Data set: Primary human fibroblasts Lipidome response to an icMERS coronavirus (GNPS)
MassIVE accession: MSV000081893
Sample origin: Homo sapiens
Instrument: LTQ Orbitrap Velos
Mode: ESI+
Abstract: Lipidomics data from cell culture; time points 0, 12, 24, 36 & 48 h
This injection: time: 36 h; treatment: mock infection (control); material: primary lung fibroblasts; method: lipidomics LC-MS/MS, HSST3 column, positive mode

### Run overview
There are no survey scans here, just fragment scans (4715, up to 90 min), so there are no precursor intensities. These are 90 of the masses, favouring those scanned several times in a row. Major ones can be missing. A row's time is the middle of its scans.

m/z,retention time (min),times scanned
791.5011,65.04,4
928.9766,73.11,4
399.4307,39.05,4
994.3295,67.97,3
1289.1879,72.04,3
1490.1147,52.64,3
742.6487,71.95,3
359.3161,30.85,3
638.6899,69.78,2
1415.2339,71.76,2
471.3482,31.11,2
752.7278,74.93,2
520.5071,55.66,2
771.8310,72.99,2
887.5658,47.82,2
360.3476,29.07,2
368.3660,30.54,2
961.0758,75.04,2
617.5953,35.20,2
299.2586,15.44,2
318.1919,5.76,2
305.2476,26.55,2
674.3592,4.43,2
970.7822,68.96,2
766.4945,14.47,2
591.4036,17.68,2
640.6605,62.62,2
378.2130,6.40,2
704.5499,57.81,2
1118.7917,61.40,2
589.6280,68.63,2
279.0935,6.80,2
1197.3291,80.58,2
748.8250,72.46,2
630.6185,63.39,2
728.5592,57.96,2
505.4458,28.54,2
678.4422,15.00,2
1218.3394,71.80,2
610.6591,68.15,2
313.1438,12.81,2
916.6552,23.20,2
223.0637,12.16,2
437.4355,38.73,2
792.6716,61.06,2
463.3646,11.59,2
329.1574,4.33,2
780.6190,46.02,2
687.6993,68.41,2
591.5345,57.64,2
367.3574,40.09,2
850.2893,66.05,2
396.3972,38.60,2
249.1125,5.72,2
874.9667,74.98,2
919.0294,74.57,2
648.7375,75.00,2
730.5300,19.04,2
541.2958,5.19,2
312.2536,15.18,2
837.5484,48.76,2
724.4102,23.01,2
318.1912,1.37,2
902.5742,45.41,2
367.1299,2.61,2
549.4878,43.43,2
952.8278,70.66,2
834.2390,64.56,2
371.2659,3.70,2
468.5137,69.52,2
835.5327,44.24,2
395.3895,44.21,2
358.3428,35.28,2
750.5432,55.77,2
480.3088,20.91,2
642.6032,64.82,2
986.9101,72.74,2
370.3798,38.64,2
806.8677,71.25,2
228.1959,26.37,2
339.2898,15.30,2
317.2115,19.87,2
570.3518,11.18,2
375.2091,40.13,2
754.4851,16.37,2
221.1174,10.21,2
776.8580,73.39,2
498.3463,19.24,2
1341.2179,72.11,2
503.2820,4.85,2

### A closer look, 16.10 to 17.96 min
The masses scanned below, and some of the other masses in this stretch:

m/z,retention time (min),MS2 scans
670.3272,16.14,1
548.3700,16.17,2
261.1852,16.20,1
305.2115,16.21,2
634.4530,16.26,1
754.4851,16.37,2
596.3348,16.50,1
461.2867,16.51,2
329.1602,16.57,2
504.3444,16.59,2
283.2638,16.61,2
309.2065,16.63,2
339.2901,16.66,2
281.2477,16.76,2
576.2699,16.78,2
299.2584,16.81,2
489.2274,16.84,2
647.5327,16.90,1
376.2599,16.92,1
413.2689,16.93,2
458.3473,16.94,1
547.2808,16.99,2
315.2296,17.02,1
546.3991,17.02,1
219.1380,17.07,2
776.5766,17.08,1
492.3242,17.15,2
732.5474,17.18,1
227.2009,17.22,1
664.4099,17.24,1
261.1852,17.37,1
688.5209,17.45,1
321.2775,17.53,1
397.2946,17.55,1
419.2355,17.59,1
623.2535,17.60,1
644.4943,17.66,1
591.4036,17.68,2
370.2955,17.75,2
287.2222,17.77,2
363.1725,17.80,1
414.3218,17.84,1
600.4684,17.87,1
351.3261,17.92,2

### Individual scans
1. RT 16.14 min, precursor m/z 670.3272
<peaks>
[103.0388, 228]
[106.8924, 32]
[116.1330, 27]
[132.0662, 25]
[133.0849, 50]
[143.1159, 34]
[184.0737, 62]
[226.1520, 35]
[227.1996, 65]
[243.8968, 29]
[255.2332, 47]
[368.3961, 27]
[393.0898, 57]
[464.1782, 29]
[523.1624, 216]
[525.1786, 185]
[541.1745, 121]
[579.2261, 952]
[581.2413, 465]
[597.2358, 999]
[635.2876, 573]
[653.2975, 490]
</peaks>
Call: Losses from the precursor: NH3 to 653.2975, H2O + NH3 to 635.2876. Low-mass fragments fit 103.0388 C4H7O3+. Formula: undetermined. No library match.

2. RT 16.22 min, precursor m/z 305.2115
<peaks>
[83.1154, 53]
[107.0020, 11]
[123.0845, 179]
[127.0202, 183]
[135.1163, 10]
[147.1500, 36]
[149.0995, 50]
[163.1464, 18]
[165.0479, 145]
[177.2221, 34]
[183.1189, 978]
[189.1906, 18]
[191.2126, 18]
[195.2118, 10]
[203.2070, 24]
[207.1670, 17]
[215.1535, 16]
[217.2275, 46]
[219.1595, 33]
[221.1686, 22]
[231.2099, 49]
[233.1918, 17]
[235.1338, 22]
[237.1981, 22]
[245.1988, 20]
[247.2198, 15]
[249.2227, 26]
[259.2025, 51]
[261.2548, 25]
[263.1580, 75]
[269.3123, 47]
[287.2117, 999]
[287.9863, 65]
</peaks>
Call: Composition C19H29O3+; not identified further. This scan alone may not settle the call. Much of the strong signal is not assigned to this ion.

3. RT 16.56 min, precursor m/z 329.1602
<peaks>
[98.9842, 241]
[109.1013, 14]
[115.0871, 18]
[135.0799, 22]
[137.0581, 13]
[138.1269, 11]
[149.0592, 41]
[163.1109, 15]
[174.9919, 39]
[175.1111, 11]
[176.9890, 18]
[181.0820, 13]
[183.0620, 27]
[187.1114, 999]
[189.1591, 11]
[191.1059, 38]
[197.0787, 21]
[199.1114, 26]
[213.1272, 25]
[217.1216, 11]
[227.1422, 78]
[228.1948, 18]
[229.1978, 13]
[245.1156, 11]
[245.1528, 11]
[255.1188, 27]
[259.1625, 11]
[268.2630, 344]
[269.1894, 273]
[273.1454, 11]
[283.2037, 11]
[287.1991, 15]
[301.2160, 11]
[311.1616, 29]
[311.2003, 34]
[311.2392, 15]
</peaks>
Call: Tentative composition C16H25O7+. The call may need more than this one scan.

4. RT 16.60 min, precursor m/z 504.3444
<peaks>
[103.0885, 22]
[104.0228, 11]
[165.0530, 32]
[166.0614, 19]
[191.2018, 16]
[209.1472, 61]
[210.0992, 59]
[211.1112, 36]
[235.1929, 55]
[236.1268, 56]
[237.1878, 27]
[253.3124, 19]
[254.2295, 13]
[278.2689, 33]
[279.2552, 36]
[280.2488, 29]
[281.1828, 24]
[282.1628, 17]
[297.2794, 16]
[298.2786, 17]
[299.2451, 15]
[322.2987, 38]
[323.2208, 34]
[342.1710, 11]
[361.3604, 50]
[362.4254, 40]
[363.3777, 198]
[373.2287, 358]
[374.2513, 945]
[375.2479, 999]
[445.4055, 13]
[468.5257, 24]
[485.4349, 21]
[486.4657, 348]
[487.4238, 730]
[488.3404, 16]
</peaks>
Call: Tentative composition C26H48NO8+. The selected precursor is its M+2 isotope peak.

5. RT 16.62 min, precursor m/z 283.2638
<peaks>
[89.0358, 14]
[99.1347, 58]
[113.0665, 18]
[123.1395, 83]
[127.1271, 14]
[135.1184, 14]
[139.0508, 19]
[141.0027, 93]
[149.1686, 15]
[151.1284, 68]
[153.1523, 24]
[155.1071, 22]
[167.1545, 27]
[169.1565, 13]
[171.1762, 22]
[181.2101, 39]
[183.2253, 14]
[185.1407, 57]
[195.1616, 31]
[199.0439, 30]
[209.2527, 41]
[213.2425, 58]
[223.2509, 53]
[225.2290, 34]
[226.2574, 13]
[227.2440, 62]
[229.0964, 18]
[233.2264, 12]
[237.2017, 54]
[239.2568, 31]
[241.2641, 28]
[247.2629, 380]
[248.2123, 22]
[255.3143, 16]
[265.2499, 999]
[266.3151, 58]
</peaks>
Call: Composition C18H35O2+; not identified further. This scan alone may not settle the call.

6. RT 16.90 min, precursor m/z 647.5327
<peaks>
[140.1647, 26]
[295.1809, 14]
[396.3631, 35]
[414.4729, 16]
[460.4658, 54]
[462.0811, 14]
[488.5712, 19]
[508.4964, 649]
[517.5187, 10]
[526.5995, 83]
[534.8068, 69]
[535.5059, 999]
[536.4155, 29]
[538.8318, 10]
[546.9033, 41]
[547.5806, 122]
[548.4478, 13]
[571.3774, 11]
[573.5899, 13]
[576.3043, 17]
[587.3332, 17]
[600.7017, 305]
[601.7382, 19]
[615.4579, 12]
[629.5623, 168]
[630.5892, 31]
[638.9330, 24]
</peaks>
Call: Likely inorganic or metal-containing ion.

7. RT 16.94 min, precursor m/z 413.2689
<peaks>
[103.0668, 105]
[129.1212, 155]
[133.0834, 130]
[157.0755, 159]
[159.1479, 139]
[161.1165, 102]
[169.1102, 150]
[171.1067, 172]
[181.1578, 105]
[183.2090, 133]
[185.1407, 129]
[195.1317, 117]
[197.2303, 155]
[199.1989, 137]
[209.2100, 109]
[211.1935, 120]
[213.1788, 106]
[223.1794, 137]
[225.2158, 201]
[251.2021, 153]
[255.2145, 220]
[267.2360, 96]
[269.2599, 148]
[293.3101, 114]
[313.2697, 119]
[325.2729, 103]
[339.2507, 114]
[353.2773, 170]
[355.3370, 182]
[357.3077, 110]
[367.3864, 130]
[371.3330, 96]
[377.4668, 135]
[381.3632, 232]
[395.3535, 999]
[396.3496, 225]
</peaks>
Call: Composition C26H37O4+; not identified further. This scan alone may not settle the call. Much of the strong signal is not assigned to this ion.

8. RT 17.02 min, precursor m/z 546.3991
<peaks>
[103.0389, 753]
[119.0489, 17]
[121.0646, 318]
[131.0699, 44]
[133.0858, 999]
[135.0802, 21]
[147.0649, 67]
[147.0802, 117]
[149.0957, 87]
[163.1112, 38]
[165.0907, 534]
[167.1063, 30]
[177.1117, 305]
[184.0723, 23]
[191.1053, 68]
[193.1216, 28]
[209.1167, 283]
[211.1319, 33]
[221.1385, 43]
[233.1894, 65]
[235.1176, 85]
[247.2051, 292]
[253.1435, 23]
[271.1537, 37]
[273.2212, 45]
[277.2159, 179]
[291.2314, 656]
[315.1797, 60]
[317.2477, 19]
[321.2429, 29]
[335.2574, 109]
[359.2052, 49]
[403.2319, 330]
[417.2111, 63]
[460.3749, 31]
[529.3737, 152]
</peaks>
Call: Losses from the precursor: NH3 to 529.3737. [M+NH4]+ of C29H52O8; a weak lead is CCCCCCCCCc1ccc(OCCOCCOCCOCCOCCOCCOCCO)cc1 or something close to it.
Structure candidates for C29H52O8 [M+NH4]+, most likely first:
- CCCCCCCCCc1ccc(OCCOCCOCCOCCOCCOCCOCCO)cc1: 13%
- CCCCCCC(C)(C)c1ccc(OCCOCCOCCOCCOCCOCCOCCO)cc1: 13%
- not listed: 74%

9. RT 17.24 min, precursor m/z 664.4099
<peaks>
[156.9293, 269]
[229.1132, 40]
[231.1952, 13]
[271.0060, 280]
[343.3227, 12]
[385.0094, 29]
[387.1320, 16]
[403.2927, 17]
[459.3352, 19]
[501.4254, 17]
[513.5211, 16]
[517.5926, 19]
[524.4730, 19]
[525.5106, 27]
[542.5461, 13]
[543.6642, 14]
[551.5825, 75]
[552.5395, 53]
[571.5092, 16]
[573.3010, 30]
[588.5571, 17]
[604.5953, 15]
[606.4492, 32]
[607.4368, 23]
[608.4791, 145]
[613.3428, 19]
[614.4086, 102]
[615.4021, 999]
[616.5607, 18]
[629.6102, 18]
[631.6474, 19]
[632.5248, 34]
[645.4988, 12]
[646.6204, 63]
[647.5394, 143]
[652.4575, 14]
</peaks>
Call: Tentative formulas, best first: C33H64NO8P2+ 0.09. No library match.

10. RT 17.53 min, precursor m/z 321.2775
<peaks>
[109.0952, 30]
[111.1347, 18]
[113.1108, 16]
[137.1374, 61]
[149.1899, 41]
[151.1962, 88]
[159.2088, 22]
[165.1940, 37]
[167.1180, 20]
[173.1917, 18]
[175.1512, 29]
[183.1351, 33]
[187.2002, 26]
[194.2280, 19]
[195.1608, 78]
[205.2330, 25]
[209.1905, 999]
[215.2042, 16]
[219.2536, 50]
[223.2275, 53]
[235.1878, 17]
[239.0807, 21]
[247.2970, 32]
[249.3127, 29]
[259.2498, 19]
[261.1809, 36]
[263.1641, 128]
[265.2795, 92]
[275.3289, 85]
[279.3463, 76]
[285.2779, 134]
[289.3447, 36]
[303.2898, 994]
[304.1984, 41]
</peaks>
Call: Tentative composition C21H37O2+.

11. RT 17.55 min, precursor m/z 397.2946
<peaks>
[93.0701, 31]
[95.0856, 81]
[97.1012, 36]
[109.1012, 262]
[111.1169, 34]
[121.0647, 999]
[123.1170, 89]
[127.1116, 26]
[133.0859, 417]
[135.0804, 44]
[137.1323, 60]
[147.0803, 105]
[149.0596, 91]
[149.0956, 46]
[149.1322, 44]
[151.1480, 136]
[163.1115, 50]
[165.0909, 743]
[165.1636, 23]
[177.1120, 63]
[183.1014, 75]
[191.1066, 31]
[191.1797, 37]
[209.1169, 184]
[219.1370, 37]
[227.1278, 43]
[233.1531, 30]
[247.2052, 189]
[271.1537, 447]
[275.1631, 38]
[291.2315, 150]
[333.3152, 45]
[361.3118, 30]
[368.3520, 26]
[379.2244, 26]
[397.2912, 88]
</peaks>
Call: [M+H]+ of C23H40O5; a weak lead is nonoxynol 4, CCCCCCCCCc1ccc(OCCOCCOCCOCCO)cc1 or something close to it.
Structure candidates for C23H40O5 [M+H]+, most likely first:
- nonoxynol 4, CCCCCCCCCc1ccc(OCCOCCOCCOCCO)cc1: 5%
- CCCCCCC(C)(C)c1ccc(OCCOCCOCCOCCO)cc1: 5%
- not listed: 90%

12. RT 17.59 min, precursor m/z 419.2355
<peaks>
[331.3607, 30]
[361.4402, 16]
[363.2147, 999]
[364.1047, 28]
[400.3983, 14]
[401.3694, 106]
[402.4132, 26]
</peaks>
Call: Tentative composition C24H36O4P+. This scan alone may not settle the call. Much of the strong signal is not assigned to this ion.

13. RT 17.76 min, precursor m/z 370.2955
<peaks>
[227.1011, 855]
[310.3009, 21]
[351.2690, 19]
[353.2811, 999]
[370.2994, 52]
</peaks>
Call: Tentative composition C21H40NO4+. This scan alone may not settle the call. Much of the strong signal is not assigned to this ion.

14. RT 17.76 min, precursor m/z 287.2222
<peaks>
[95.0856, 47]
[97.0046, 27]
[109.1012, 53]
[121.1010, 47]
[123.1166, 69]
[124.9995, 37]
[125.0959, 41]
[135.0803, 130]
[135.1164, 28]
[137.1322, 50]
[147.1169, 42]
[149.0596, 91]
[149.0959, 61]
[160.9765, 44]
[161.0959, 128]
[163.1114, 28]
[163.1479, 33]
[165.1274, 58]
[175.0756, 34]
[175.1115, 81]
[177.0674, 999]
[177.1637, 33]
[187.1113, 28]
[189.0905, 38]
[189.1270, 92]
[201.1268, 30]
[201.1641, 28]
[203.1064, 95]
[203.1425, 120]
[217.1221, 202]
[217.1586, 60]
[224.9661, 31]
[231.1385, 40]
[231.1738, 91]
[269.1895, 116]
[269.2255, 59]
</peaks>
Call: Tentative composition C16H31O4+. This scan alone may not settle the call.

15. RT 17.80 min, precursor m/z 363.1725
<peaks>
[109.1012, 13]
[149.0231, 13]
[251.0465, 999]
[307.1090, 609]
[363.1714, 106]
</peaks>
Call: Losses from the precursor: C4H8 to 307.1090. Ion C20H28O4P+, likely [M+H]+ of C20H27O4P; structure open.
Structure candidates for C20H27O4P [M+H]+, most likely first:
- bis(4-tert-butylphenyl) hydrogen phosphate, CC(C)(C)c1ccc(OP(=O)(O)Oc2ccc(C(C)(C)C)cc2)cc1: 28%
- bis(2-tert-butylphenyl) hydrogen phosphate, CC(C)(C)c1ccccc1OP(=O)(O)Oc1ccccc1C(C)(C)C: 8%
- not listed: 64%

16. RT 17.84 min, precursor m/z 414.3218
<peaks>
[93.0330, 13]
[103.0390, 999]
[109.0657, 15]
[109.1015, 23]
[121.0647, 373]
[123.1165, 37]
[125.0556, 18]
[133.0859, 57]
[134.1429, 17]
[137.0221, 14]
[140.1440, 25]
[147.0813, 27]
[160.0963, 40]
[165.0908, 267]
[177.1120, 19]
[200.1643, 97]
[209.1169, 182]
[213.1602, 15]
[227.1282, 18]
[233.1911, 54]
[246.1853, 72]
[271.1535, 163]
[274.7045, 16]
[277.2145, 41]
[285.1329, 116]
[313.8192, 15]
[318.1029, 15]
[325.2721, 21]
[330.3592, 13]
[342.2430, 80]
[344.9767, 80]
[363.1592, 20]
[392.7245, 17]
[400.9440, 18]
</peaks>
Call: Tentative composition C23H44NO5+.

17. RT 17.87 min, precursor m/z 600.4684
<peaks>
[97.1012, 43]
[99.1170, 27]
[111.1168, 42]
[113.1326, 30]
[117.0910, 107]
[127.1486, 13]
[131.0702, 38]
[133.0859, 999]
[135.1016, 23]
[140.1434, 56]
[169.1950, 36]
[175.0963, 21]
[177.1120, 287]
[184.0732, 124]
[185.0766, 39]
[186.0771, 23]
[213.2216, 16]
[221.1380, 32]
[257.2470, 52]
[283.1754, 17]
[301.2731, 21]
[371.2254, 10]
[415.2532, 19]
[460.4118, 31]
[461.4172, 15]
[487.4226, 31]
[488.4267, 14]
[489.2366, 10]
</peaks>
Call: [M+NH4]+ of C30H62O10; a weak lead is Polidocanol, CCCCCCCCCCCCOCCOCCOCCOCCOCCOCCOCCOCCOCCO or something close to it.

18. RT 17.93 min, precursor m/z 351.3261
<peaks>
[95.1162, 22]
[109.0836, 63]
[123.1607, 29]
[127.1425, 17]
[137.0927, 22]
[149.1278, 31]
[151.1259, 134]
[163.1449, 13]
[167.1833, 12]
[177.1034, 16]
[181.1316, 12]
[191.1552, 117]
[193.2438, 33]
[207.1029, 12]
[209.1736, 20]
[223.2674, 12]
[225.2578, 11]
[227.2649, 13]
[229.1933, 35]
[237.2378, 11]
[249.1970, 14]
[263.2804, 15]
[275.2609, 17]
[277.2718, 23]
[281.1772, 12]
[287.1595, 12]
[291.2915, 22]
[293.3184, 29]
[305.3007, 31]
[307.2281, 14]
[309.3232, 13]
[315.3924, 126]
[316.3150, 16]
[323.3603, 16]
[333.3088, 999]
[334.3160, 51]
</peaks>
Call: Tentative composition C23H43O2+. This scan alone may not settle the call. Much of the strong signal is not assigned to this ion.

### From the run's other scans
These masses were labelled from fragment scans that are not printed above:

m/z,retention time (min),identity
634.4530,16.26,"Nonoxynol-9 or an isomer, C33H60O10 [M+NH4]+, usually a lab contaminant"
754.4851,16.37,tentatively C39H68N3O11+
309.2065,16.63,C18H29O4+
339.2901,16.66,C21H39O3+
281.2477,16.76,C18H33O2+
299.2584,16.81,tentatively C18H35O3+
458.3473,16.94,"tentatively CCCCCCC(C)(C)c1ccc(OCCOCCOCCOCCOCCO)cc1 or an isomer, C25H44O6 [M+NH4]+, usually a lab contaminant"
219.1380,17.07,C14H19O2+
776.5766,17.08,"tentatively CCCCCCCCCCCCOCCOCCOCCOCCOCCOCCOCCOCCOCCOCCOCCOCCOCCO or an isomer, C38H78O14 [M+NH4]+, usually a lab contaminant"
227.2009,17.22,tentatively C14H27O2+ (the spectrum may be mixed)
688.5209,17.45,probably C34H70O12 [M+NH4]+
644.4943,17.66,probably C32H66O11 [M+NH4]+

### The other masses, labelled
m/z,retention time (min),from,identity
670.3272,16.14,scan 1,not assigned
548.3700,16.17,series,"probably an ethoxylated polymer, in a series with steps of C2H4O"
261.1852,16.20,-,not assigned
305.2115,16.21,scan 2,probably C19H29O3+ (the spectrum may be mixed)
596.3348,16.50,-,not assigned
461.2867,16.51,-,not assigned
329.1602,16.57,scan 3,tentatively C16H25O7+
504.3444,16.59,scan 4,"perhaps an isotope peak of C26H48NO8+, in a PEG-type series, so probably a contaminant"
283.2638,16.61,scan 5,probably C18H35O2+
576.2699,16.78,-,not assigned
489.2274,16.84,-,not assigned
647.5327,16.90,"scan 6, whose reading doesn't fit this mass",not assigned
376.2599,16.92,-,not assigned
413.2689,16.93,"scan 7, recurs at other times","probably C26H37O4+ (the spectrum may be mixed) (perhaps background, or a peak's tail)"
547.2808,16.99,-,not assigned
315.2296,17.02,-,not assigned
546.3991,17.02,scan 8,"tentatively CCCCCCCCCc1ccc(OCCOCCOCCOCCOCCOCCOCCO)cc1 or an isomer, C29H52O8 [M+NH4]+, usually a lab contaminant"
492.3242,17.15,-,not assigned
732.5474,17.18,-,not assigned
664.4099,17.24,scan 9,not assigned
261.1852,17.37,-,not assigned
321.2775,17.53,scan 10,tentatively C21H37O2+
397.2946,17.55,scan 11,"tentatively nonoxynol 4 or an isomer, C23H40O5 [M+H]+, usually a lab contaminant"
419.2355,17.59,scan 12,tentatively C24H36O4P+ (the spectrum may be mixed)
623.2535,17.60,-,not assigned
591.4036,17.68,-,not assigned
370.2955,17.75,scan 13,tentatively C21H40NO4+ (the spectrum may be mixed)
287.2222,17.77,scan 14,tentatively C16H31O4+
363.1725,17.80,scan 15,probably C20H27O4P [M+H]+
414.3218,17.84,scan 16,tentatively C23H44NO5+
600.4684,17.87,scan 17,"tentatively Polidocanol or an isomer, C30H62O10 [M+NH4]+, usually a lab contaminant"
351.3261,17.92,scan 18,tentatively C23H43O2+ (the spectrum may be mixed)